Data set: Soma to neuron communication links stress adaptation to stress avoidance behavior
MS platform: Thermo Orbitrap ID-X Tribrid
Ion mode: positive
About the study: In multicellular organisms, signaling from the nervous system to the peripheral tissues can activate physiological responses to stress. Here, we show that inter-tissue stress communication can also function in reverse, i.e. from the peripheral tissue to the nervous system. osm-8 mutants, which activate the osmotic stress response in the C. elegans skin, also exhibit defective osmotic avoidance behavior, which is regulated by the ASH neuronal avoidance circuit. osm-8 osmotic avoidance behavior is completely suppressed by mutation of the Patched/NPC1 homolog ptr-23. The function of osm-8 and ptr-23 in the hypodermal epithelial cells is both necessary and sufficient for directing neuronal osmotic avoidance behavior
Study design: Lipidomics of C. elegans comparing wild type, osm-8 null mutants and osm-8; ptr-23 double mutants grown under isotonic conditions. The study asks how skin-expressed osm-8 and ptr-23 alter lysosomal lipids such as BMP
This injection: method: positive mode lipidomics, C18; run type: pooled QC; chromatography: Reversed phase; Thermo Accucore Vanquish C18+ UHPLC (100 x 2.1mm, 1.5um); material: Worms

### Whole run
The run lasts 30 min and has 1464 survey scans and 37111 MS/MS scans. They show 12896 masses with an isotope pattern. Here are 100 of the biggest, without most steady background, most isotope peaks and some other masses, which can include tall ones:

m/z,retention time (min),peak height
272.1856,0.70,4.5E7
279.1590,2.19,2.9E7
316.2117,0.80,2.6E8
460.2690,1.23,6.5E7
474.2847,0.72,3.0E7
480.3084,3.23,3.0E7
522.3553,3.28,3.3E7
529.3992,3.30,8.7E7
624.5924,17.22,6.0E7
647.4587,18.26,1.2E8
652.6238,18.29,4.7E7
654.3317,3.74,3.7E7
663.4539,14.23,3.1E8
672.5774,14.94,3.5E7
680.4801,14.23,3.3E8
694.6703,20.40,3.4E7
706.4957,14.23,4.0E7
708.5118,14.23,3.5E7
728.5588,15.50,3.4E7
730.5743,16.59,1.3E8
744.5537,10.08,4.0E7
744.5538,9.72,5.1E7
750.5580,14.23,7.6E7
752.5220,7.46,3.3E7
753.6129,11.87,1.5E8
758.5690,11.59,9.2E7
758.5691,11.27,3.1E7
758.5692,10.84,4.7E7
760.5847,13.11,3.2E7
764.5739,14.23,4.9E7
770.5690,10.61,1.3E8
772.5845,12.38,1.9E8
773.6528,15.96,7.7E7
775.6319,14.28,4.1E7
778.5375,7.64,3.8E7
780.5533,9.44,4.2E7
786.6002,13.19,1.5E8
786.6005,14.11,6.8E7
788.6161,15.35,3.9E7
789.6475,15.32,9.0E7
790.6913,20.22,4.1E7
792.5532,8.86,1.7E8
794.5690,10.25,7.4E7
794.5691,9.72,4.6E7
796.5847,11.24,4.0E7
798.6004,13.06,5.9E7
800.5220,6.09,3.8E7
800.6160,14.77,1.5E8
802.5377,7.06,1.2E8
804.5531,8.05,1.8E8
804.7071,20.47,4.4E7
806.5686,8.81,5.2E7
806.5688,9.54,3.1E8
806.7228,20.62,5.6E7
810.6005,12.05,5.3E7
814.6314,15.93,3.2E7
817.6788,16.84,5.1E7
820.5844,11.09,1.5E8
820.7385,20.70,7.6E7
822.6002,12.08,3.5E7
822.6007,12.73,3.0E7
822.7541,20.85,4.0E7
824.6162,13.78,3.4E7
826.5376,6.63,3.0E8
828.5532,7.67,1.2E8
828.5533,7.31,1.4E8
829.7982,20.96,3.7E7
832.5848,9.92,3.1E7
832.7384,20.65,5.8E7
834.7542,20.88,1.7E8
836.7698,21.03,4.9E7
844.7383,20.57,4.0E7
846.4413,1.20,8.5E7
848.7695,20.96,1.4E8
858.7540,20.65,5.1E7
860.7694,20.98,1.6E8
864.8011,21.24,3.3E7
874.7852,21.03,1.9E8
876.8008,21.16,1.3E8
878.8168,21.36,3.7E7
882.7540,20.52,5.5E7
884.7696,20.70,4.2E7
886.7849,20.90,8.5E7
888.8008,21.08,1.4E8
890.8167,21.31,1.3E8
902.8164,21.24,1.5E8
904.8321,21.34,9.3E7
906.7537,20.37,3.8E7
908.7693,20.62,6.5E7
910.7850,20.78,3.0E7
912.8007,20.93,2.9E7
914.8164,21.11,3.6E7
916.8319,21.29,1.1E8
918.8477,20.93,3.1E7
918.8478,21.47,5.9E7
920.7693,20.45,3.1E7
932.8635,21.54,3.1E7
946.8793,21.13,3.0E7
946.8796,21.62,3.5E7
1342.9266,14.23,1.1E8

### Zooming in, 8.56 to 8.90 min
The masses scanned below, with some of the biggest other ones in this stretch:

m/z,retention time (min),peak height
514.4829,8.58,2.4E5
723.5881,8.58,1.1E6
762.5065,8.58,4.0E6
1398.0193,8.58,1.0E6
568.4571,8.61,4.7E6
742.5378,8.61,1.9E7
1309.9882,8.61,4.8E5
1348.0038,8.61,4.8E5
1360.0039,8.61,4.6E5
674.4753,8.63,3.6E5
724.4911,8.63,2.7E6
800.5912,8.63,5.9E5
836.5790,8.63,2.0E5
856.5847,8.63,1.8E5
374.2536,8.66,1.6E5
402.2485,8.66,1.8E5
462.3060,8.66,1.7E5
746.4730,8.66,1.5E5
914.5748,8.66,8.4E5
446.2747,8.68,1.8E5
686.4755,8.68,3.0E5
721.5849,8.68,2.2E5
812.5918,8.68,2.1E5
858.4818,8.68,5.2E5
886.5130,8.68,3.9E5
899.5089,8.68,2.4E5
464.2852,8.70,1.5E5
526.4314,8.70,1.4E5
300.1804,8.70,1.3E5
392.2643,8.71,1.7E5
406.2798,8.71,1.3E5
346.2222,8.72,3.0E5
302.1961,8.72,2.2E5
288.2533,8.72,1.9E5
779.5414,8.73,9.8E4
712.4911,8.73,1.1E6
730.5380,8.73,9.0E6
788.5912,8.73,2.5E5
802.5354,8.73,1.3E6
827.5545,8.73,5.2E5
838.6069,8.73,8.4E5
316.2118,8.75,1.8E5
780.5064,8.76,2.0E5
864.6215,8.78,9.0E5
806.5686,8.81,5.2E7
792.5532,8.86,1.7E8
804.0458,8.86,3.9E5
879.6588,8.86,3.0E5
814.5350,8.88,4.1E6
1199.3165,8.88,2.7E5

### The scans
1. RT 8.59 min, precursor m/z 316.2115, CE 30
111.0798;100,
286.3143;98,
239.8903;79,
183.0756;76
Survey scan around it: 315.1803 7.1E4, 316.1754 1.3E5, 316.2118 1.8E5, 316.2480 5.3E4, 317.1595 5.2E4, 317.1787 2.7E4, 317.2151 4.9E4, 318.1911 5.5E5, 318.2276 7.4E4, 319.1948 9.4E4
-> Composition C16H30NO5+; not identified further. This scan alone may not settle the call. Some main peaks are unassigned, so the spectrum may be mixed. The spectrum may be mixed.

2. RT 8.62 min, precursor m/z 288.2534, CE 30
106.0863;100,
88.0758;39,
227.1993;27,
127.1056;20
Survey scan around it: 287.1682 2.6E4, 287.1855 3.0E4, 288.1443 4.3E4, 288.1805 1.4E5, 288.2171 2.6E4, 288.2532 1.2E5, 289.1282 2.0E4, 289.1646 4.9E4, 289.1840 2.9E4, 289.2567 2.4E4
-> Lauryl diethanolamide, CCCCCCCCCCCC(=O)N(CCO)CCO or a close isomer (C16H33NO3, [M+H]+). Likely class: Fatty Acyls.
Ranked candidates for C16H33NO3 [M+H]+:
- Lauryl diethanolamide, CCCCCCCCCCCC(=O)N(CCO)CCO: 0.16
- something else: 0.84
Annotated peaks:
- 88.0758: C4H10NO+
- 106.0863: C4H12NO2+
- 227.1993: C14H27O2+ (loss of C2H7NO)

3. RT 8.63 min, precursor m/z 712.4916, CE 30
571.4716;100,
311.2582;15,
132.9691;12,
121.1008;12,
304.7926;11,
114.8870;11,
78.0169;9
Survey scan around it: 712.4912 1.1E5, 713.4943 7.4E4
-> [M+H]+ of PE 34:4, C39H70NO8P (rule-based lipid annotation).
Annotated peaks:
- 121.1008: C9H13+
- 132.9691: C3H2O4P+
- 311.2582: C19H35O3+
- 571.4716: C37H63O4+

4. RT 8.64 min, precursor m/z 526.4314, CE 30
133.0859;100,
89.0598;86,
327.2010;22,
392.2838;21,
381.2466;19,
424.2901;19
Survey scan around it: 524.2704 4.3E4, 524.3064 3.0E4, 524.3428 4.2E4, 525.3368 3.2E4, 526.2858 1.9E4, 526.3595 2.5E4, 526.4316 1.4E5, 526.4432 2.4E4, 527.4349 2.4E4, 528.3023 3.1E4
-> Likely formula C27H56O8 ([M+NH4]+, ion C27H60NO8+). Likely class: Organooxygen compounds.
Annotated peaks:
- 327.2010: C14H31O8+

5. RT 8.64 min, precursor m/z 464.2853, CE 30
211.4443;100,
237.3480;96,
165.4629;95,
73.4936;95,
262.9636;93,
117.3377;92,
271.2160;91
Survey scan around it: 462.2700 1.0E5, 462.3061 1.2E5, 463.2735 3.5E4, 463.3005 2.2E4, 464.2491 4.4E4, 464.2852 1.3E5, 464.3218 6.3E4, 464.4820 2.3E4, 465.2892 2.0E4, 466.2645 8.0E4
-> Ion formula probably C22H42NO9+. Another ion of the same compound would help confirm this. Some main peaks are unassigned, so the spectrum may be mixed.

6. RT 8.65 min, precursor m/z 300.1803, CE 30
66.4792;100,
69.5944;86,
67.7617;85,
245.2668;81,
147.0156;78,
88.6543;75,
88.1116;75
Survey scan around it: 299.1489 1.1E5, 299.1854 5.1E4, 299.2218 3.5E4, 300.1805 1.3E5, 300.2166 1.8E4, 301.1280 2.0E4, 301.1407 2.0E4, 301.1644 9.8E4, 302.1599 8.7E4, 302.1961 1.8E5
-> Ion formula probably C15H26NO5+. Another ion of the same compound would help confirm this. Some main peaks are unassigned, so the spectrum may be mixed.

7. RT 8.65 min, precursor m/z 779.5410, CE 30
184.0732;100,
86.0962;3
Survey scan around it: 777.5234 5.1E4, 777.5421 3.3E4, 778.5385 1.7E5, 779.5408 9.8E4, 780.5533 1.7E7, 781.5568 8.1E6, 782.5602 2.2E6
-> Ion formula probably C44H77NO8P+.

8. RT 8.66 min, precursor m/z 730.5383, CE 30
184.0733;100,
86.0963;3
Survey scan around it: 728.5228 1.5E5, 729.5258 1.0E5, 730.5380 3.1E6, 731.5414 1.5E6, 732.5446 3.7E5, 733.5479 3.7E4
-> Composition C40H77NO8P+; not identified further. Likely class: Glycerophospholipids.
Annotated peaks:
- 184.0733: C5H15NO4P+

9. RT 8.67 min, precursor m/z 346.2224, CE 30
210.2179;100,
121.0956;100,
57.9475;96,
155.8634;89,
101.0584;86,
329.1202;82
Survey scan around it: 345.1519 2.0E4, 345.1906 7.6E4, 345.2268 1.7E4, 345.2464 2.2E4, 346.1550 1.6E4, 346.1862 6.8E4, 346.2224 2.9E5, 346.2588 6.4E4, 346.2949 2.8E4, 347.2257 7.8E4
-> Ion formula probably C17H32NO6+. This scan alone may not settle the call. Some main peaks are unassigned, so the spectrum may be mixed.

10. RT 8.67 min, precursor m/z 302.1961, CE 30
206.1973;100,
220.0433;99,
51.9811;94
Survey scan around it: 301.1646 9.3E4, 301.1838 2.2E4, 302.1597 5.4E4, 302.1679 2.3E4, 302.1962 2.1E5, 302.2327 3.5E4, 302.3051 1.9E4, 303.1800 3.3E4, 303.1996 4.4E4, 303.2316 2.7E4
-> Ion formula probably C15H28NO5+. This scan alone may not settle the call. Some main peaks are unassigned, so the spectrum may be mixed.

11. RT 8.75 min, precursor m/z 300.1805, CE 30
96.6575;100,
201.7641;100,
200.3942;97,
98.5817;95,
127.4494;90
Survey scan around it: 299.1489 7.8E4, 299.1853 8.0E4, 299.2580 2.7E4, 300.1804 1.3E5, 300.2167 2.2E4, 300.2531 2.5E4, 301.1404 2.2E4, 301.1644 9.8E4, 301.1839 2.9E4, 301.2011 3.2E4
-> Composition C15H26NO5+; not identified further. This scan alone may not settle the call. Some main peaks are unassigned, so the spectrum may be mixed.

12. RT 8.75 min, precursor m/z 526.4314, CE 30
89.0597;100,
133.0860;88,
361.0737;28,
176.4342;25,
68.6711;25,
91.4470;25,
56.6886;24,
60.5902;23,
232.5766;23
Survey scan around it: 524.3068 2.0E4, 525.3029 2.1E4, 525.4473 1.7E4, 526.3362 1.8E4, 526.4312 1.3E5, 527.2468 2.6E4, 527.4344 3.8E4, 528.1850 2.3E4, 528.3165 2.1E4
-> Ion formula probably C27H60NO8+.

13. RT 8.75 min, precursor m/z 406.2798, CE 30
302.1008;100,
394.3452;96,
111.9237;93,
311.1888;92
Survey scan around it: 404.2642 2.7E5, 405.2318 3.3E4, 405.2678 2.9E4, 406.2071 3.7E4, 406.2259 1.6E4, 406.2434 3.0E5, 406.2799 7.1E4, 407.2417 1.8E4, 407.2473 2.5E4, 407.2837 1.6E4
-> Ion formula probably C20H40NO7+. Another ion of the same compound would help confirm this. Some main peaks are unassigned, so the spectrum may be mixed. The spectrum may be mixed.

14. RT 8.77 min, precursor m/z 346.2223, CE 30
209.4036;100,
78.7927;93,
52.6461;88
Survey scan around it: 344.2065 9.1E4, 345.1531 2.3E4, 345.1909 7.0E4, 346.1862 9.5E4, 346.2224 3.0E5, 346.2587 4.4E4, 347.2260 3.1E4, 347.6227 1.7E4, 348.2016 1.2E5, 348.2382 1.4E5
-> Ion formula probably C17H32NO6+. This scan alone may not settle the call. Some main peaks are unassigned, so the spectrum may be mixed.

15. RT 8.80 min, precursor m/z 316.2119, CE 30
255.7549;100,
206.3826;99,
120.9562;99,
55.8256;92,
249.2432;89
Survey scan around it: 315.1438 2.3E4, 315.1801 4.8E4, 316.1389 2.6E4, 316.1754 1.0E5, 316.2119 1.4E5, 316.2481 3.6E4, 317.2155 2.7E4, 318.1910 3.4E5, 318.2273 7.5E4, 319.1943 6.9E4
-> Ion formula probably C16H30NO5+. This scan alone may not settle the call. Some main peaks are unassigned, so the spectrum may be mixed. The spectrum may be mixed.

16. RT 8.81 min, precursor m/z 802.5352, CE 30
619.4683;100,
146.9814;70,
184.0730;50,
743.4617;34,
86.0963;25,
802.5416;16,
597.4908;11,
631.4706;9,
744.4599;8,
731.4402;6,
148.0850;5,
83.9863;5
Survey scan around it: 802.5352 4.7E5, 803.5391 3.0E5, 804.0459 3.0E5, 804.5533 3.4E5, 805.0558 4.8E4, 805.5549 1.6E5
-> Likely formula C44H78NO8P ([M+Na]+, ion C44H78NNaO8P+). Likely class: Glycerophospholipids.
Annotated peaks:
- 86.0963: C5H12N+
- 146.9814: C2H5NaO4P+
- 597.4908: C42H63NO+•
- 631.4706: C42H63O4+
- 743.4617: C41H69NaO8P+ (loss of C3H9N)
- 802.5416: precursor

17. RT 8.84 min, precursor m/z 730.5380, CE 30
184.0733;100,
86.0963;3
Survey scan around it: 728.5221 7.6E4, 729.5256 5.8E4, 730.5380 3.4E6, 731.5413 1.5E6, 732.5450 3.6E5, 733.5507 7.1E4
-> Composition C40H77NO8P+; not identified further. Likely class: Glycerophospholipids.
Annotated peaks:
- 184.0733: C5H15NO4P+

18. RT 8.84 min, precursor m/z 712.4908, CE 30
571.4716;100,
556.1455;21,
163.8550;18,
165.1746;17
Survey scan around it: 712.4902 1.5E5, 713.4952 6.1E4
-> Composition C39H71NO8P+; not identified further. Likely class: Glycerophospholipids.
Annotated peaks:
- 571.4716: C37H63O4+

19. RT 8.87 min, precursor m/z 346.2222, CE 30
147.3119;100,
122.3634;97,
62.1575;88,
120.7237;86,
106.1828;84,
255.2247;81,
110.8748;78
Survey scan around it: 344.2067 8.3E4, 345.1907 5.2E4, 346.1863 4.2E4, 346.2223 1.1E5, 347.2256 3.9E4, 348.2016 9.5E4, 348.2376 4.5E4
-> Ion formula probably C17H32NO6+. This scan alone may not settle the call. Some main peaks are unassigned, so the spectrum may be mixed.

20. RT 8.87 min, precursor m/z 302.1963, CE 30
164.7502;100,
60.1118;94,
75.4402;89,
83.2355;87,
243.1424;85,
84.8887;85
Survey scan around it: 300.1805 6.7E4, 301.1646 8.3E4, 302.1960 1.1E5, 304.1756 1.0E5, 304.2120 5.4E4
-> Ion formula probably C15H28NO5+. This scan alone may not settle the call. Some main peaks are unassigned, so the spectrum may be mixed.

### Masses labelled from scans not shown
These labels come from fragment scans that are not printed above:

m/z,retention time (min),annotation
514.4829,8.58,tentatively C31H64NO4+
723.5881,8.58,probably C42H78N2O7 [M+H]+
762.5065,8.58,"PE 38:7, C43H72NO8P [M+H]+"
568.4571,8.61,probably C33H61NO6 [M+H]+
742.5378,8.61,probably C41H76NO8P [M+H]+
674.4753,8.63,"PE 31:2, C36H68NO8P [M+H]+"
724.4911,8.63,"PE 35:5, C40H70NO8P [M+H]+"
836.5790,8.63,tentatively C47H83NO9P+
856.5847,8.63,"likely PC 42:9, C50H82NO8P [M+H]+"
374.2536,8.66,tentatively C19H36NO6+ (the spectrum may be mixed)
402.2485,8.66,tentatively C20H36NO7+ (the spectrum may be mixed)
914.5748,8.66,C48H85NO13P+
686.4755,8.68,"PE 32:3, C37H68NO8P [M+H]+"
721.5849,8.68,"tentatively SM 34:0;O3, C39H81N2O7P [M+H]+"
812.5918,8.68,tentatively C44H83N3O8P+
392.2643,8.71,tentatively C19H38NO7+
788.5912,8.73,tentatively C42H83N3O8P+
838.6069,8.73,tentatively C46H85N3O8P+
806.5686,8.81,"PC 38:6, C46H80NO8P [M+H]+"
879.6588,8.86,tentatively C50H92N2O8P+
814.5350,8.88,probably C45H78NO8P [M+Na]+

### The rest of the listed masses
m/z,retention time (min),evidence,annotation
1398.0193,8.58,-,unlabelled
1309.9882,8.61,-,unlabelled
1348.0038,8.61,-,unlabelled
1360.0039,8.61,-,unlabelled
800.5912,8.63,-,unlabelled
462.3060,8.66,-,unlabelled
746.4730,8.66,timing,probably [M+Na]+ of the molecule that gives 724.4911 (PE 35:5)
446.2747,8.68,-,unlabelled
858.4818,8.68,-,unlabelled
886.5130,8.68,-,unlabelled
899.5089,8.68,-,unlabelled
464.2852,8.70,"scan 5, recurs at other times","tentatively C22H42NO9+ (the spectrum may be mixed) (perhaps background, or a peak's tail)"
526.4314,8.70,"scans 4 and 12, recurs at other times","probably C27H56O8 [M+NH4]+ (perhaps background, or a peak's tail)"
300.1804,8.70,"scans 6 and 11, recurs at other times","tentatively C15H26NO5+ (the spectrum may be mixed) (perhaps background, or a peak's tail)"
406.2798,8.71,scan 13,tentatively C20H40NO7+ (the spectrum may be mixed)
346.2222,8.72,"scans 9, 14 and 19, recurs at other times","tentatively C17H32NO6+ (the spectrum may be mixed) (perhaps background, or a peak's tail)"
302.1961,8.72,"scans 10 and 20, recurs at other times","tentatively C15H28NO5+ (the spectrum may be mixed) (perhaps background, or a peak's tail)"
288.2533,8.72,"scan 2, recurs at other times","Lauryl diethanolamide or an isomer, C16H33NO3 [M+H]+, usually a lab contaminant (perhaps background, or a peak's tail)"
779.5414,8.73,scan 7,perhaps an isotope peak of C44H77NO8P+
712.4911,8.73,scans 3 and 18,"PE 34:4, C39H70NO8P [M+H]+"
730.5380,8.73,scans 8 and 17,C40H77NO8P+
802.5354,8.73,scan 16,probably C44H78NO8P [M+Na]+
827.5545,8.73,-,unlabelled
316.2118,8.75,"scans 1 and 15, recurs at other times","probably C16H30NO5+ (the spectrum may be mixed) (perhaps background, or a peak's tail)"
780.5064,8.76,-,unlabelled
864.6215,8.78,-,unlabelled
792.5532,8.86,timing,probably [M+H]+ of the molecule that gives 814.5350 (C45H78NO8P)
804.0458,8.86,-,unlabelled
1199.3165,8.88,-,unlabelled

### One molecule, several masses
- At 8.63 min, 2 masses probably come from one molecule, PE 35:5 (C40H70NO8P): 724.4911 [M+H]+ and 746.4730 [M+Na]+.
- At 8.88 min, 2 masses probably come from one molecule, C45H78NO8P: 814.5350 [M+Na]+ and 792.5532 [M+H]+.